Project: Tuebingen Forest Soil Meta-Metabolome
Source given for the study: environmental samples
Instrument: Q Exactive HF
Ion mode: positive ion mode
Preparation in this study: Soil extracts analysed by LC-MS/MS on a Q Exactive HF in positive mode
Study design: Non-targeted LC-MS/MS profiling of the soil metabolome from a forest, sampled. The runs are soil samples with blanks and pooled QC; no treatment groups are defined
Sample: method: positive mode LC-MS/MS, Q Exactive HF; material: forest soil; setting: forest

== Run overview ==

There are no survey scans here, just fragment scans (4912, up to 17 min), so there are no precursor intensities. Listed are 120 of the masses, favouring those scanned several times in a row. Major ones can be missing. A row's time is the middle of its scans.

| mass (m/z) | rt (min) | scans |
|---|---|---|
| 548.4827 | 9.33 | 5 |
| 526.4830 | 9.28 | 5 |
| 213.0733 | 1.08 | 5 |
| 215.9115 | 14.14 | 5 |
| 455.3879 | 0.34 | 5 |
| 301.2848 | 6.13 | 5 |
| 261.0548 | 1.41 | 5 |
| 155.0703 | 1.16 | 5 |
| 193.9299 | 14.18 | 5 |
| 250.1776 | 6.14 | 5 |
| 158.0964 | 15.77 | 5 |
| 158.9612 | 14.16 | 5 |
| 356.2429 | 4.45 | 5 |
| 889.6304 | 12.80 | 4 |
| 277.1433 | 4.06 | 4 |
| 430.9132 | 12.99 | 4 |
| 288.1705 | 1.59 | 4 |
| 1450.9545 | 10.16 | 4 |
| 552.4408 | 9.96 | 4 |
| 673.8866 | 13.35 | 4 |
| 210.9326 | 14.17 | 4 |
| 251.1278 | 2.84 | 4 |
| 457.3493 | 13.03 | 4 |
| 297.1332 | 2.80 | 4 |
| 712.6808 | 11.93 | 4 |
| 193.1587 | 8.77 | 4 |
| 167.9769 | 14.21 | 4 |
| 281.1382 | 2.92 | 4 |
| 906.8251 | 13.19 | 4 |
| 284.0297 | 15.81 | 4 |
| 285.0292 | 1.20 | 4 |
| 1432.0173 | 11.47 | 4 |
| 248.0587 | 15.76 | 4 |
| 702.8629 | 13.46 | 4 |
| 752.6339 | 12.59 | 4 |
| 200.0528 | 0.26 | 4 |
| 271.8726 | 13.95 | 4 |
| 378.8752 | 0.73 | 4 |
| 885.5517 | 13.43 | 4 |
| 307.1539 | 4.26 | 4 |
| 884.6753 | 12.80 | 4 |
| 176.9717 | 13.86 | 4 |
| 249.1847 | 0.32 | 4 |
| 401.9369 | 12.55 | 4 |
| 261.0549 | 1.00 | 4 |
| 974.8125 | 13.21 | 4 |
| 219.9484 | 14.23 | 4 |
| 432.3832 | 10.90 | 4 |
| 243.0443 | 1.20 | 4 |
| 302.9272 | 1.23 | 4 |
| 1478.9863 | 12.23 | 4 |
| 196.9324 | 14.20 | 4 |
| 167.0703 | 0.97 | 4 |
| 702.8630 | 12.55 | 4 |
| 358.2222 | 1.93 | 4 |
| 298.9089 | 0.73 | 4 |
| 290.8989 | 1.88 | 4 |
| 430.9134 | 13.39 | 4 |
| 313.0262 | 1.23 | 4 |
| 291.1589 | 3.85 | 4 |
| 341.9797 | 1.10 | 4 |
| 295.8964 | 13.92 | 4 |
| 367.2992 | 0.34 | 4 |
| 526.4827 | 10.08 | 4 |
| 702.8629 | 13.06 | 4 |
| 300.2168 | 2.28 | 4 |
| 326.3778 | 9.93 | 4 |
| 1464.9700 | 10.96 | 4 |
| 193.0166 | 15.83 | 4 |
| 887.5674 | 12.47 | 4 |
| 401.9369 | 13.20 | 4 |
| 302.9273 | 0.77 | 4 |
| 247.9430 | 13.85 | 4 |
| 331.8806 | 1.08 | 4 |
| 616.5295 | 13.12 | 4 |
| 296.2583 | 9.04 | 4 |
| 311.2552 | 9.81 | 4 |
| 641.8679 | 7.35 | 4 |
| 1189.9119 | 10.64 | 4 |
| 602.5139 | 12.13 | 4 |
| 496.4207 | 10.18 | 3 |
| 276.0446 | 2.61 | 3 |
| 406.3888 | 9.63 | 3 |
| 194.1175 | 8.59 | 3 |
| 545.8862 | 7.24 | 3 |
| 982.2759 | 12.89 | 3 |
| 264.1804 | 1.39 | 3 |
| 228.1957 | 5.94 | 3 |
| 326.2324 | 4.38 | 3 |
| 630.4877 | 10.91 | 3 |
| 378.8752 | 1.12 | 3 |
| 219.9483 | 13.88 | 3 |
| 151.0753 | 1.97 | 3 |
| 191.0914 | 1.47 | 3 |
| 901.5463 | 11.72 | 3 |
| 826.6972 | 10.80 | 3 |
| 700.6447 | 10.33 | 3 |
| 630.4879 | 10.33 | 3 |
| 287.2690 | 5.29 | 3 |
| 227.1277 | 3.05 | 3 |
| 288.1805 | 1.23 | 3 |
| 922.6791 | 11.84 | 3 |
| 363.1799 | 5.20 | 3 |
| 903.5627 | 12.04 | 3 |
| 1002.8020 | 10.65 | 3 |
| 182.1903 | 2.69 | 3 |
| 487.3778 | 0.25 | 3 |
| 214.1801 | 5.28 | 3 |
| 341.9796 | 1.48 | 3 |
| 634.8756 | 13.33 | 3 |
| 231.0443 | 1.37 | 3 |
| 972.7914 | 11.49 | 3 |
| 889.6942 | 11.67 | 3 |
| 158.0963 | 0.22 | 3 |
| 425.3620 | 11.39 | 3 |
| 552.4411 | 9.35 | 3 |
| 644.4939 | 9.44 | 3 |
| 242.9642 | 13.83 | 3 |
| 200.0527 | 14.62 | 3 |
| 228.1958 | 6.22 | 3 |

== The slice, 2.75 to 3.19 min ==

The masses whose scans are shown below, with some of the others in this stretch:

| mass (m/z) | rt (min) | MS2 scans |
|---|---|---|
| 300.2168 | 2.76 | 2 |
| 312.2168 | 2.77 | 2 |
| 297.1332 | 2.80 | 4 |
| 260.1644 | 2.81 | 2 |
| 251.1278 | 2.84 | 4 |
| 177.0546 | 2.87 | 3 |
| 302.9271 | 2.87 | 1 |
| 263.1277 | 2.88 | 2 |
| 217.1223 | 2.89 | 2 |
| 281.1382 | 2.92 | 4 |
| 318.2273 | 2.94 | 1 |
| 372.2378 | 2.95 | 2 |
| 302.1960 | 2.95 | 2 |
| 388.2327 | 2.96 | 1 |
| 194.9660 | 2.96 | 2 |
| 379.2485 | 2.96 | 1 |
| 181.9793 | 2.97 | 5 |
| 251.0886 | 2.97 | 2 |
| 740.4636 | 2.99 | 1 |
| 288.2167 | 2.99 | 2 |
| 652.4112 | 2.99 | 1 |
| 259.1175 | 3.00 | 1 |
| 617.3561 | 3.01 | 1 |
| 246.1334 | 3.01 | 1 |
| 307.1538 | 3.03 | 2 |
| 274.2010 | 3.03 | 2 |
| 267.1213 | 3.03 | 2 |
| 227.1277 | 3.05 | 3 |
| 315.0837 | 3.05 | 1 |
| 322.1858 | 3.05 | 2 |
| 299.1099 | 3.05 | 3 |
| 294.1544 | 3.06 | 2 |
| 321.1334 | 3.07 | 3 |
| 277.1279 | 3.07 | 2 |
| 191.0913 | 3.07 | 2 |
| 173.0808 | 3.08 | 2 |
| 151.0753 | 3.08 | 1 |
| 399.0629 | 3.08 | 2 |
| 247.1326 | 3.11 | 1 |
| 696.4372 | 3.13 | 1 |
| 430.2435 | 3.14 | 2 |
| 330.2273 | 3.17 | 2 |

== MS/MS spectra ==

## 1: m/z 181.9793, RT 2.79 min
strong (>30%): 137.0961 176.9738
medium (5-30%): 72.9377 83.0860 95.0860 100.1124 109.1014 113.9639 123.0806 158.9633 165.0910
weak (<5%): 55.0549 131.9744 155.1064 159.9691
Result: Likely inorganic or metal-containing ion.

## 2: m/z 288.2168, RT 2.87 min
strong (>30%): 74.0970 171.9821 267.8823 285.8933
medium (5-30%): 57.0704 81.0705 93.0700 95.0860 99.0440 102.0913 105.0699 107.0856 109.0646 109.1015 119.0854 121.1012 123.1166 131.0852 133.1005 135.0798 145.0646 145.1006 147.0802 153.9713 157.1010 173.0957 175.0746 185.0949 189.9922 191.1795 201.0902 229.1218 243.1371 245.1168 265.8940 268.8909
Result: Assigned ions: 191.1795 C14H23+, 123.1166 C9H15+, 109.1015 C8H13+, 107.0856 C8H11+, 95.0860 C7H11+, 81.0705 C6H9+. Ion formula C15H30NO4+; adduct and structure open.

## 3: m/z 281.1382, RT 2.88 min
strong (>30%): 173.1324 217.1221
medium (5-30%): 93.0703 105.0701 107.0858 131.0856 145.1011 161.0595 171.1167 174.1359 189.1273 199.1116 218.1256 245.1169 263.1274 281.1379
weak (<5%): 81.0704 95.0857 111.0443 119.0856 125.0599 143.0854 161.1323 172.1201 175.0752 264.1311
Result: Fragments: 263.1274 C15H19O4+, 217.1221 C14H17O2+, 173.1324 C13H17+, 171.1167 C13H15+. C15H21O5+; most likely C15H20O5 as [M+H]+. No structure assigned.

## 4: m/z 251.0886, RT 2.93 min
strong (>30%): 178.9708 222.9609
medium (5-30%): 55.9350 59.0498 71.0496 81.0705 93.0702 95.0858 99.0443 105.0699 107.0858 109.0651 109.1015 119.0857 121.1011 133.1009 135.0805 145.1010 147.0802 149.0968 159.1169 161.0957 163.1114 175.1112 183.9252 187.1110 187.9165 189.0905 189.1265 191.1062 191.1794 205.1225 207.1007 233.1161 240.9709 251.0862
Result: Best ion formula, uncertain: C11H16NaO5+. This ion alone may not settle the call. Much of the strong signal is not assigned to this ion.

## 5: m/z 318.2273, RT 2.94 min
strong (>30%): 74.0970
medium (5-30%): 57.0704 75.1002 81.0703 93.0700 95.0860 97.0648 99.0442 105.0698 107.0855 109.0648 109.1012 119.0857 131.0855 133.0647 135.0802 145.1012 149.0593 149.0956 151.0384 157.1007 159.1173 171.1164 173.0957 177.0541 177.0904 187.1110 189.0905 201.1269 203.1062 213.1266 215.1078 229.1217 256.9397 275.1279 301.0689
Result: Ion formula C16H32NO5+; adduct and structure open. This ion alone may not settle the call.

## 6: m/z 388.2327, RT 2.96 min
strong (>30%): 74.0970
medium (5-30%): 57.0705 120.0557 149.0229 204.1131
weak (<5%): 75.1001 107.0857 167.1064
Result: Fragment formulas: 149.0229 C8H5O3+, 74.0970 C4H12N+, 57.0705 C4H9+. Best ion formula, uncertain: C19H34NO7+.

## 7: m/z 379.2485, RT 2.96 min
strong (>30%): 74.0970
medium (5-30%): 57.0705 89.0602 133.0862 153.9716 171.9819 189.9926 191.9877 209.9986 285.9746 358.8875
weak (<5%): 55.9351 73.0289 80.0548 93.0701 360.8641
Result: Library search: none. Formula: undetermined. Small ions: 89.0602 C4H9O2+, 74.0970 C4H12N+.

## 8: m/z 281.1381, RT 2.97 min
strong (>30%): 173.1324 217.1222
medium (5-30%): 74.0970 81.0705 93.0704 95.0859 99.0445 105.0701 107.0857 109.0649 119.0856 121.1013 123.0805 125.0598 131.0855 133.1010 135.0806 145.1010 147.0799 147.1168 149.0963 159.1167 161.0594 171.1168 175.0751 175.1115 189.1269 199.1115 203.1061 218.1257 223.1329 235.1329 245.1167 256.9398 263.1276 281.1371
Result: Peaks explained: 217.1222 C14H17O2+, 173.1324 C13H17+, 171.1168 C13H15+. C15H21O5+; most likely C15H20O5 as [M+H]+. No structure assigned.

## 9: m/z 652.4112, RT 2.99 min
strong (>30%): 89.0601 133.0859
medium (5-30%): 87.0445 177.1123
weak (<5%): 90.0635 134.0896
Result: Fragments: 177.1123 C8H17O4+, 89.0601 C4H9O2+, 87.0445 C4H7O2+. Level 3: C28H58O15 | [M+NH4]+ | HO-PEG14-OH or isomer | OCCOCCOCCOCCOCCOCCOCCOCCOCCOCCOCCOCCOCCOCCO

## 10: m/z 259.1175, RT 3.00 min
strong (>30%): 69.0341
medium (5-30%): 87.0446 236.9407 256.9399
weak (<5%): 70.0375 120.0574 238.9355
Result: Assigned product ions: 87.0446 C4H7O2+, 69.0341 C4H5O+. Best ion formula, uncertain: C12H19O6+.

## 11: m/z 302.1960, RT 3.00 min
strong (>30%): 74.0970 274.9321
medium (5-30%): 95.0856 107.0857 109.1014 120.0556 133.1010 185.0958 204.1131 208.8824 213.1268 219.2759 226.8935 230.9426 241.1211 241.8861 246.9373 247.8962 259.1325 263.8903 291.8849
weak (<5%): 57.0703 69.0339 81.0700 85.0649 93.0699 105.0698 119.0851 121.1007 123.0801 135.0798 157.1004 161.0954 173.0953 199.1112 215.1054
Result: Fragments: 185.0958 C13H13O+, 109.1014 C8H13+, 107.0857 C8H11+, 95.0856 C7H11+. Ion formula C15H28NO5+; adduct and structure open. Much of the strong signal is not assigned to this ion.

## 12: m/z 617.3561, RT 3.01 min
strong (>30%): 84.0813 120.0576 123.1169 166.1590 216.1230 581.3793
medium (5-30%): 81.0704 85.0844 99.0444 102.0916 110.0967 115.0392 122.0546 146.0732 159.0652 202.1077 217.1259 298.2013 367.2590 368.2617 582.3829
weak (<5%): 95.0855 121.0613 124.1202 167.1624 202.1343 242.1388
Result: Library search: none. Formula: undetermined. Small ions: 166.1590 C11H20N+, 159.0652 C7H11O4+, 123.1169 C9H15+, 84.0813 C5H10N+, 81.0704 C6H9+.

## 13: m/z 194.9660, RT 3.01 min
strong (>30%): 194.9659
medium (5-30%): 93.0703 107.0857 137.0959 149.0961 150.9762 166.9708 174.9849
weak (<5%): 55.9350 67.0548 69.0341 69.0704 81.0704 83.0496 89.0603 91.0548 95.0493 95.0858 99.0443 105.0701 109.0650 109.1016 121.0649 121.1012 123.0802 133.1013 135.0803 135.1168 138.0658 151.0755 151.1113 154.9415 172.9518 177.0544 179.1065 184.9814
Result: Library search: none. Formula: undetermined. Losses from the precursor: CO to 166.9708, CO2 to 150.9762.

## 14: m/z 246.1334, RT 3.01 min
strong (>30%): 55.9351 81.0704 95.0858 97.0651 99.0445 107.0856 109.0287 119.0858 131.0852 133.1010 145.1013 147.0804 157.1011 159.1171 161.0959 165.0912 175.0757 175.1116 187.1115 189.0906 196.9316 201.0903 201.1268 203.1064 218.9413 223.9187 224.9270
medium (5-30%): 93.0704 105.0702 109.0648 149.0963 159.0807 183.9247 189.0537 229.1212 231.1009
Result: Assigned product ions: 165.0912 C10H13O2+, 147.0804 C10H11O+, 131.0852 C10H11+, 119.0858 C9H11+. Best ion formula, uncertain: C11H20NO5+. Much of the strong signal is not assigned to this ion.

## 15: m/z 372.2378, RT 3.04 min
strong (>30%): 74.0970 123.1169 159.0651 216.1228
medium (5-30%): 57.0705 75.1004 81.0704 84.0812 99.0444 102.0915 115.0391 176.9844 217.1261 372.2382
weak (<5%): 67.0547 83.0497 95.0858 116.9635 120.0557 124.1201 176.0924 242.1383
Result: Assigned ions: 216.1228 C10H18NO4+, 159.0651 C7H11O4+, 123.1169 C9H15+, 102.0915 C5H12NO+, 81.0704 C6H9+, 74.0970 C4H12N+. Best ion formula, uncertain: C19H34NO6+.

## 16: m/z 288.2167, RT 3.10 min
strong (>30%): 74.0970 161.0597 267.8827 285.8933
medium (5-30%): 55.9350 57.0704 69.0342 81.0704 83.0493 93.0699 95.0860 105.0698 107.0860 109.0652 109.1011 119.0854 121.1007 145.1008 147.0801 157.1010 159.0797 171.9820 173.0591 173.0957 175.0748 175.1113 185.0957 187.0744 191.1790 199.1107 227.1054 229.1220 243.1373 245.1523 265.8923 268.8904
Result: Fragment formulas: 109.0652 C7H9O+, 81.0704 C6H9+. Ion formula C15H30NO4+; adduct and structure open.

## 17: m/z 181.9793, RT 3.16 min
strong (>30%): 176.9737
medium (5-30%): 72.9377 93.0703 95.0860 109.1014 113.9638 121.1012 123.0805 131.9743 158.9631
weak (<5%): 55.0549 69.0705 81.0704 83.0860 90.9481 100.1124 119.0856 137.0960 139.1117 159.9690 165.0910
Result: Likely inorganic or metal-containing ion.

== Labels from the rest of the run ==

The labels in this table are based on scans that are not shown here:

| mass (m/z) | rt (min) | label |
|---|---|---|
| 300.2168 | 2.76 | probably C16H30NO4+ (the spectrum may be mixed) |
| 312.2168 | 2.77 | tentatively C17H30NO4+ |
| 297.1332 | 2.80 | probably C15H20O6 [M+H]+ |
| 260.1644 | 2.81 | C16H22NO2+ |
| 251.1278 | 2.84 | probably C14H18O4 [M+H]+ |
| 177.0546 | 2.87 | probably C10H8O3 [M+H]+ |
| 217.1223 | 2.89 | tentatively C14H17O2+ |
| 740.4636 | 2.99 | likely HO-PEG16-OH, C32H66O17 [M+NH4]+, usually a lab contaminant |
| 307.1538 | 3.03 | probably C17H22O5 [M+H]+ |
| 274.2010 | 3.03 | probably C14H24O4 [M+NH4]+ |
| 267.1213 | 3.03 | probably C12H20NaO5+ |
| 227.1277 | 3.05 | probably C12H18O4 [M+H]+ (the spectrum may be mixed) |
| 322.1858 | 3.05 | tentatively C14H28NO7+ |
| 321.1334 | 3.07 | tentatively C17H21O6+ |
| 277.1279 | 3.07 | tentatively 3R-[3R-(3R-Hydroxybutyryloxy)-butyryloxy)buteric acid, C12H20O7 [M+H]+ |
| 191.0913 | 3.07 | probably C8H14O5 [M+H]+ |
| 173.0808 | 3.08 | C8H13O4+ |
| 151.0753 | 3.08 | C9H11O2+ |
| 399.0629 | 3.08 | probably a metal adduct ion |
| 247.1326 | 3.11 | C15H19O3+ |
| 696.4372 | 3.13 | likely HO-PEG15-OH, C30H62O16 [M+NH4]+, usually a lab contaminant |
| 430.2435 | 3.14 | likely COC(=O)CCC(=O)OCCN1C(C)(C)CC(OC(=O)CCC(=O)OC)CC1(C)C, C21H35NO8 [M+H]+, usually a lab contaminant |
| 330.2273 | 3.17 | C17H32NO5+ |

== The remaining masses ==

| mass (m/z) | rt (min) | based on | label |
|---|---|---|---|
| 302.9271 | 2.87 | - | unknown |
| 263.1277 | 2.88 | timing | probably [M+H-H2O]+ of the molecule that gives 281.1382 (C15H20O5) |
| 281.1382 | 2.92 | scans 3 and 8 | probably C15H20O5 [M+H]+ |
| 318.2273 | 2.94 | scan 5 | probably C16H32NO5+ |
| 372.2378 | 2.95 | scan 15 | tentatively C19H34NO6+ |
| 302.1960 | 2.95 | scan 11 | probably C15H28NO5+ (the spectrum may be mixed) |
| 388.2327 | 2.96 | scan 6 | tentatively C19H34NO7+ |
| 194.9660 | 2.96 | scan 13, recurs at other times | unknown (perhaps background, or a peak's tail) |
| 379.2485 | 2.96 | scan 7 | unknown |
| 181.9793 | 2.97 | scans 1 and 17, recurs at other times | probably an inorganic or metal-containing ion (perhaps background, or a peak's tail) |
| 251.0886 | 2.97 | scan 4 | tentatively C11H16NaO5+ (the spectrum may be mixed) |
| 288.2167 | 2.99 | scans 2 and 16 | C15H30NO4+ |
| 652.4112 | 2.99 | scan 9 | tentatively HO-PEG14-OH or an isomer, C28H58O15 [M+NH4]+, usually a lab contaminant |
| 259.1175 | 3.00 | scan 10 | tentatively C12H19O6+ |
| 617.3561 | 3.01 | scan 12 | unknown |
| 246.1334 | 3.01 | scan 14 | tentatively C11H20NO5+ (the spectrum may be mixed) |
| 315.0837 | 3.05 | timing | probably [M+K]+ of the molecule that gives 277.1279 (C12H20O7) |
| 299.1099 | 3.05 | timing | probably [M+Na]+ of the molecule that gives 277.1279 (C12H20O7) |
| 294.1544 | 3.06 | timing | probably [M+NH4]+ of the molecule that gives 277.1279 (C12H20O7) |

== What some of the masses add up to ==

- At 2.92 min, 2 masses probably come from one molecule, C15H20O5: 281.1382 [M+H]+ and 263.1277 [M+H-H2O]+.
- At 3.07 min, 4 masses probably come from one molecule, tentatively 3R-[3R-(3R-Hydroxybutyryloxy)-butyryloxy)buteric acid (C12H20O7): 277.1279 [M+H]+, 299.1099 [M+Na]+, 294.1544 [M+NH4]+ and 315.0837 [M+K]+.